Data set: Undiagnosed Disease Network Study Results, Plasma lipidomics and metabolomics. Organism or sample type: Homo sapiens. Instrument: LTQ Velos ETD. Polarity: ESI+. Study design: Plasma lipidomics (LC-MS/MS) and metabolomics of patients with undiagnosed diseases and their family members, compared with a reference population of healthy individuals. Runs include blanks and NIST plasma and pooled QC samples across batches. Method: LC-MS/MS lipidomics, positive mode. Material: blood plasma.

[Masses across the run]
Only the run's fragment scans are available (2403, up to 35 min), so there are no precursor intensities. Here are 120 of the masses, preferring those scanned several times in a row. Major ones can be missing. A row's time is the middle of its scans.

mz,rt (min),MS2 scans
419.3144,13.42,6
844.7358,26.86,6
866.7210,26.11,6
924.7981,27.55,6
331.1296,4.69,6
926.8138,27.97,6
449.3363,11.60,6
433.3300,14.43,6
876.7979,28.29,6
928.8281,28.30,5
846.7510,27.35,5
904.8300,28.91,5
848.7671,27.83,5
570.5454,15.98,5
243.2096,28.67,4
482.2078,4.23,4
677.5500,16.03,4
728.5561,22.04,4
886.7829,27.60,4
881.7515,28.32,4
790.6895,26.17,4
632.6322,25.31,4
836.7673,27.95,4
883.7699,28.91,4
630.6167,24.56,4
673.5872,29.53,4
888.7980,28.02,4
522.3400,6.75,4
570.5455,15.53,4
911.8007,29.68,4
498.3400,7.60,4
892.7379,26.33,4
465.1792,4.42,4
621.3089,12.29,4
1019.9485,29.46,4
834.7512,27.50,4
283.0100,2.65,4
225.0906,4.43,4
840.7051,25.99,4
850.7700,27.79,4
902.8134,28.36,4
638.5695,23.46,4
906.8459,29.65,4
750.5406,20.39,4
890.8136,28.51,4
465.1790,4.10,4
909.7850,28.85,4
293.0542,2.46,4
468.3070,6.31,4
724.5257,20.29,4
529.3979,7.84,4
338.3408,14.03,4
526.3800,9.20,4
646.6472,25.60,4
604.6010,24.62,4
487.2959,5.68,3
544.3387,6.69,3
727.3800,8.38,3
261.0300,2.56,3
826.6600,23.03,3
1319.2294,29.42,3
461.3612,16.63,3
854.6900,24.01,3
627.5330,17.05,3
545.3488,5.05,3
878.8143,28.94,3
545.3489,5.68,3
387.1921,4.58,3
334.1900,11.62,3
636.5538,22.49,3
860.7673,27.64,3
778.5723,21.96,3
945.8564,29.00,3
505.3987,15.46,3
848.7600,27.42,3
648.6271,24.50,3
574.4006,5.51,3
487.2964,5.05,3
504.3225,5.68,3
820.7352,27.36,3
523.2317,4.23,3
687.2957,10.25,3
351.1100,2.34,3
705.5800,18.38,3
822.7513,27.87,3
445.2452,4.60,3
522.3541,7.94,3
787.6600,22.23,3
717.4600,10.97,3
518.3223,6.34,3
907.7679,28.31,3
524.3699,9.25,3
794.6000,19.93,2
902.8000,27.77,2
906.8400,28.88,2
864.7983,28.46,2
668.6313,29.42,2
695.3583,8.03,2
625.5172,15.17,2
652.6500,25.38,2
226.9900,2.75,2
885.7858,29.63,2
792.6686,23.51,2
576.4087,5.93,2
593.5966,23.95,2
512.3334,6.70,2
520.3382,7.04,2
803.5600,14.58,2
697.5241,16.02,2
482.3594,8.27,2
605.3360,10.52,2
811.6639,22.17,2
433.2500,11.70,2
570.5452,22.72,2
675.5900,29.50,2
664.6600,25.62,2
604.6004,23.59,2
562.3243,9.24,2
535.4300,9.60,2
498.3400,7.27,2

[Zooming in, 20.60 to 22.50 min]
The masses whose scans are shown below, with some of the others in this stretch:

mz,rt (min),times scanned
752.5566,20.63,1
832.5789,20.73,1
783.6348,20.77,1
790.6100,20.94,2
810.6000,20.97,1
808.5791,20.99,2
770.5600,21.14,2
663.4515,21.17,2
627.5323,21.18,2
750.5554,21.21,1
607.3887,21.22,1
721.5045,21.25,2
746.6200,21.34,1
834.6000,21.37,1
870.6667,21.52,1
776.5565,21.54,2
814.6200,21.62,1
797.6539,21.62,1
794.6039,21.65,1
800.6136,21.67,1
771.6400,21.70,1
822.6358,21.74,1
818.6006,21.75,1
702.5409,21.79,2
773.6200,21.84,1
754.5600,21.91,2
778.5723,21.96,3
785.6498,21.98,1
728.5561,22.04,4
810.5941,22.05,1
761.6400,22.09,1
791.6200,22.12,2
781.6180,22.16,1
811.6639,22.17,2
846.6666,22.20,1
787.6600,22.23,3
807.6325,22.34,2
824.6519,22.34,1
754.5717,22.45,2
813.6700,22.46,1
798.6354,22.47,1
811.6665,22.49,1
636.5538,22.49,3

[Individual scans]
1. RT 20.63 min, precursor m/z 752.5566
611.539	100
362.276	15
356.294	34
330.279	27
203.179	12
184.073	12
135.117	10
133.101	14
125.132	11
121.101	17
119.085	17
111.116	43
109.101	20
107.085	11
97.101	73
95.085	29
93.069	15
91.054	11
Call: Ion formula C43H79NO7P+; adduct and structure open. Class: Glycerophospholipids.
Annotated peaks: 91.054 C7H7+ | 93.069 C7H9+ | 95.085 C7H11+ | 97.101 C7H13+ | 107.085 C8H11+ | 109.101 C8H13+ | 111.116 C8H15+ | 119.085 C9H11+ | 121.101 C9H13+ | 125.132 C9H17+ | 133.101 C10H13+ | 135.117 C10H15+ | 184.073 C5H15NO4P+ | 203.179 C15H23+ | 330.279 C22H36NO+ | 356.294 C24H38NO+ | 611.539 C41H71O3+ loss of C2H8NO4P

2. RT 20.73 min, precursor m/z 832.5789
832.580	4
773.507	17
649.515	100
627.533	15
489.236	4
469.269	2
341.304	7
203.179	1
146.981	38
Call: A weak lead: PC 38:4, C46H84NO8P, [M+Na]+.
Annotated peaks: 146.981 C2H5NaO4P+ | 341.304 C21H41O3+ | 489.236 C25H39NaO6P+ | 773.507 C43H75NaO8P+ loss of C3H9N | 832.580 precursor

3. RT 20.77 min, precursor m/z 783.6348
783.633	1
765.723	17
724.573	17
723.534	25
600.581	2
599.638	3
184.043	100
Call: C45H88N2O6P+; most likely C45H87N2O6P as [M+H]+. No structure assigned. This scan alone may not settle the call.
Annotated peaks: 724.573 C43H81O6P+• | 783.633 precursor

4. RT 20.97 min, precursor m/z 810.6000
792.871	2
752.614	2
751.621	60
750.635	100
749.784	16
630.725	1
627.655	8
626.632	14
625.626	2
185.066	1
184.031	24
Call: Tentative composition C46H85NO8P+. Much of the strong signal is not assigned to this ion.

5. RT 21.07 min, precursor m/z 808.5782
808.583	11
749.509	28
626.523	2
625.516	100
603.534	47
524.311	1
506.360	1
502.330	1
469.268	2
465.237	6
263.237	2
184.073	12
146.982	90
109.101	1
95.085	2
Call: C44H84NNaO8P+; most likely C44H84NO8P as [M+Na]+. No structure assigned. Class: Glycerophospholipids.
Annotated peaks: 146.982 C2H5NaO4P+ | 465.237 C23H39NaO6P+ | 603.534 C39H71O4+ | 749.509 C41H75NaO8P+ loss of C3H9N | 808.583 precursor

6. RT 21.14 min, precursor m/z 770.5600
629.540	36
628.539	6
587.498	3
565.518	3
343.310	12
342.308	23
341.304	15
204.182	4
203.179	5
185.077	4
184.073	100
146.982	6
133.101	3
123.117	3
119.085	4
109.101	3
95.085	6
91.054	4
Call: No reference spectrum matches. Formula: undetermined. Neutral losses: C2H8NO4P to 629.540. By mass alone: 95.085 C7H11+.

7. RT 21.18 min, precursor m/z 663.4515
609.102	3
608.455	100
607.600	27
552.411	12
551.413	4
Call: Ion formula C42H64O4P+; adduct and structure open. This scan alone may not settle the call. Much of the strong signal is not assigned to this ion.

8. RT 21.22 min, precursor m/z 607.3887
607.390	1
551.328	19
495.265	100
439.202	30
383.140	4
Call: C38H56O4P+; most likely C38H55O4P as [M+H]+. No structure assigned. Class: Organic phosphoric acids and derivatives.
Annotated peaks: 439.202 C26H32O4P+ loss of C12H24 | 495.265 C30H40O4P+ loss of C8H16 | 551.328 C34H48O4P+ loss of C4H8 | 607.390 precursor
Possible structures for C38H55O4P [M+H]+ (probability): CC(C)(C)c1ccc(OP(=O)(Oc2ccc(C(C)(C)C)cc2C(C)(C)C)Oc2ccc(C(C)(C)C)cc2C(C)(C)C)cc1 (in silico) 0.16 | (2-tert-butylphenyl) bis(2,4-ditert-butylphenyl) phosphate, CC(C)(C)c1ccc(OP(=O)(Oc2ccccc2C(C)(C)C)Oc2ccc(C(C)(C)C)cc2C(C)(C)C)c(C(C)(C)C)c1 0.04 | not listed 0.80

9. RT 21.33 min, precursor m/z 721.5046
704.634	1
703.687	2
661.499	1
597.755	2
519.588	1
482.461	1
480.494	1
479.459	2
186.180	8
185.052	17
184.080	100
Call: Tentative composition C38H73O12+. This scan alone may not settle the call. Much of the strong signal is not assigned to this ion.

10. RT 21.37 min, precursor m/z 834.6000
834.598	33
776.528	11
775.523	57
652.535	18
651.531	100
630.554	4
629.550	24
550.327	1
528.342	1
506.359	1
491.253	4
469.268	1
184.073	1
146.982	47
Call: Tentative composition C46H86NNaO8P+. Class: Glycerophospholipids.
Annotated peaks: 146.982 C2H5NaO4P+ | 629.550 C41H73O4+ | 775.523 C43H77NaO8P+ loss of C3H9N | 834.598 precursor

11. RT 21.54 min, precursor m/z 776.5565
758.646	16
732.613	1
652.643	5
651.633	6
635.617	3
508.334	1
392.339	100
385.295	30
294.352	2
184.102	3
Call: Ion formula C45H79NO7P+; adduct and structure open. This scan alone may not settle the call.

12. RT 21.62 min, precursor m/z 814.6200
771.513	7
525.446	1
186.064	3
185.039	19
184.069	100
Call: Tentative composition C46H87NO8P+. The selected precursor is its M+2 isotope peak.

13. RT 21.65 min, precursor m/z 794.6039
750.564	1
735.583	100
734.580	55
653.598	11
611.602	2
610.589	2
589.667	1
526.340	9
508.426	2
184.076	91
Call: Tentative composition C46H85NO7P+. Class: Glycerophospholipids.
Annotated peaks: 184.076 C12H10NO+ | 653.598 C41H82O3P+ loss of C5H3NO4 | 734.580 C44H81NO5P+ loss of C2H4O2

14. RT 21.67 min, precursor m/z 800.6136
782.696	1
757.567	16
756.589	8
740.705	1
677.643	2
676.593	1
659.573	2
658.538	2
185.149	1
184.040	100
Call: Tentative composition C45H87NO8P+. This scan alone may not settle the call.

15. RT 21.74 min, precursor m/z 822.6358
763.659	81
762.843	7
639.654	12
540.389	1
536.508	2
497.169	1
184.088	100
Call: C48H89NO7P+; most likely C48H88NO7P as [M+H]+. No structure assigned. This scan alone may not settle the call.

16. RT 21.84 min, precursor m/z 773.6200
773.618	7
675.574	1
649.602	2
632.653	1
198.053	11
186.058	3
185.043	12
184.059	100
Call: Tentative composition C44H87NO7P+. The selected precursor is its M+1 isotope peak.

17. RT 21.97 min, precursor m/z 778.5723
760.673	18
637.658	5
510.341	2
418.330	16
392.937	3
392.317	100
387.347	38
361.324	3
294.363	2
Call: Tentative composition C45H81NO7P+. This scan alone may not settle the call.

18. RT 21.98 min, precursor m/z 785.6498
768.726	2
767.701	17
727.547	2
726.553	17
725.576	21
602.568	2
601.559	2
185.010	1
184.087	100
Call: Ion formula C45H90N2O6P+; adduct and structure open. This scan alone may not settle the call.

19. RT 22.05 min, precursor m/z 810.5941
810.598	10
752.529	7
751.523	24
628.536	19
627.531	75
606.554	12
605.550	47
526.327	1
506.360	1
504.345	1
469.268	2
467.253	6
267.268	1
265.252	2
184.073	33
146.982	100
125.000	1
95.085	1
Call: Ion formula C44H86NNaO8P+; adduct and structure open. This scan alone may not settle the call.
Annotated peaks: 146.982 C2H5NaO4P+ | 467.253 C23H41NaO6P+ | 605.550 C39H73O4+ | 751.523 C41H77NaO8P+ loss of C3H9N | 810.598 precursor

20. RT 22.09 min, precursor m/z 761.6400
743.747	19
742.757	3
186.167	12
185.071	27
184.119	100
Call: Tentative composition C43H88N2O6P+. The selected precursor is its M+2 isotope peak.

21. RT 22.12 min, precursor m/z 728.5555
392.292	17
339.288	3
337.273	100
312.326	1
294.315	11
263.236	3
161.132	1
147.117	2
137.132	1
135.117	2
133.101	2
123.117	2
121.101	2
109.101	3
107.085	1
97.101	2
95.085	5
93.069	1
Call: Ion formula C41H79NO7P+; adduct and structure open. Class: Glycerophospholipids.
Annotated peaks: 95.085 C7H11+ | 294.315 C20H40N+ | 337.273 C21H37O3+ | 392.292 C20H43NO4P+

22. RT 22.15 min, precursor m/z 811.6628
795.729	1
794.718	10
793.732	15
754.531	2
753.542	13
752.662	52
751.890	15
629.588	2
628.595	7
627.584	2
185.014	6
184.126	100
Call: Tentative composition C47H92N2O6P+. This scan alone may not settle the call.

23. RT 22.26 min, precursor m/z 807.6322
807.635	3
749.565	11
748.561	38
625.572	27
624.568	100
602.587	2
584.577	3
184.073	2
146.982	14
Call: [M+Na]+ of SM 40:2;O2, C45H89N2O6P.
Annotated peaks: 146.982 C2H5NaO4P+ | 748.561 C42H80NNaO6P+ loss of C3H9N | 807.635 precursor

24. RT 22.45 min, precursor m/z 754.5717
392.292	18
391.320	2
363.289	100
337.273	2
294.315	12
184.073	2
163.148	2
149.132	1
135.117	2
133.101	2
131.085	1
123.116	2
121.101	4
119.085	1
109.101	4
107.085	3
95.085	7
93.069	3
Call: Ion formula C43H81NO7P+; adduct and structure open. Class: Glycerophospholipids.
Annotated peaks: 95.085 C7H11+ | 294.315 C20H40N+ | 363.289 C23H39O3+ | 392.292 C20H43NO4P+

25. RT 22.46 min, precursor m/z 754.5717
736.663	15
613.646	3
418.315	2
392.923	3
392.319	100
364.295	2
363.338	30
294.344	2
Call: Tentative composition C43H81NO7P+. This scan alone may not settle the call.

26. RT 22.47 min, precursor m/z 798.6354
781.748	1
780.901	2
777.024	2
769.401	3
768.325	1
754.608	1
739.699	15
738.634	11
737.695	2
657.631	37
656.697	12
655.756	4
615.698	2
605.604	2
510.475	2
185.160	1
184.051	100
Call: Ion formula C46H89NO7P+; adduct and structure open. This scan alone may not settle the call.
Annotated peaks: 184.051 C12H8O2+• | 657.631 C41H86O3P+ loss of C5H3NO4

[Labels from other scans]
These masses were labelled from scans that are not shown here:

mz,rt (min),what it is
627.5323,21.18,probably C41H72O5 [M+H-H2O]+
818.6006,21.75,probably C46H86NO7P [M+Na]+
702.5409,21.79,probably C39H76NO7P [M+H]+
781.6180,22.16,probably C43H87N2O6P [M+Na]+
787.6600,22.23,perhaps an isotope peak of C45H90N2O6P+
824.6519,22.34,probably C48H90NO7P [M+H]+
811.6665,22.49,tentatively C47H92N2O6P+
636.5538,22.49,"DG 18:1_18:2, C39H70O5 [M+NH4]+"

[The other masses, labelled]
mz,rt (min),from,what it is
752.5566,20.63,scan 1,C43H79NO7P+
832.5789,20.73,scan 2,"tentatively PC 38:4, C46H84NO8P [M+Na]+"
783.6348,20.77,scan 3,probably C45H87N2O6P [M+H]+
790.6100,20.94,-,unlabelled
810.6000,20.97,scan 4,tentatively C46H85NO8P+ (the spectrum may be mixed)
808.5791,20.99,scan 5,probably C44H84NO8P [M+Na]+
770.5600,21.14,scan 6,unlabelled
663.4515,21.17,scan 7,probably C42H64O4P+ (the spectrum may be mixed)
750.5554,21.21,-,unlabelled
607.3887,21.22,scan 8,probably C38H55O4P [M+H]+
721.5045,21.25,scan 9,tentatively C38H73O12+ (the spectrum may be mixed)
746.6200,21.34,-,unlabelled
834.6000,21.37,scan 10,tentatively C46H86NNaO8P+
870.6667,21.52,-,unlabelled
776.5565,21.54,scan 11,probably C45H79NO7P+
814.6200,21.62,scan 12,perhaps an isotope peak of C46H87NO8P+
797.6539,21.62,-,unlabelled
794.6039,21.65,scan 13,tentatively C46H85NO7P+
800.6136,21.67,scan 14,tentatively C45H87NO8P+
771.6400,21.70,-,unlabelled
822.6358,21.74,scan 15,probably C48H88NO7P [M+H]+
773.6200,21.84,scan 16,perhaps an isotope peak of C44H87NO7P+
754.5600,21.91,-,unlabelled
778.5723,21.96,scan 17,tentatively C45H81NO7P+
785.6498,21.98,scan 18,probably C45H90N2O6P+
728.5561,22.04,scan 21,C41H79NO7P+
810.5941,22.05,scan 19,probably C44H86NNaO8P+
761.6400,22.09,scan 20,perhaps an isotope peak of C43H88N2O6P+
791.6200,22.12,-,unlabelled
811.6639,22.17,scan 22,tentatively C47H92N2O6P+
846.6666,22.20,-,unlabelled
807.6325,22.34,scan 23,"SM 40:2;O2, C45H89N2O6P [M+Na]+"
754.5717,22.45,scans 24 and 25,C43H81NO7P+
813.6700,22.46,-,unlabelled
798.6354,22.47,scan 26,probably C46H89NO7P+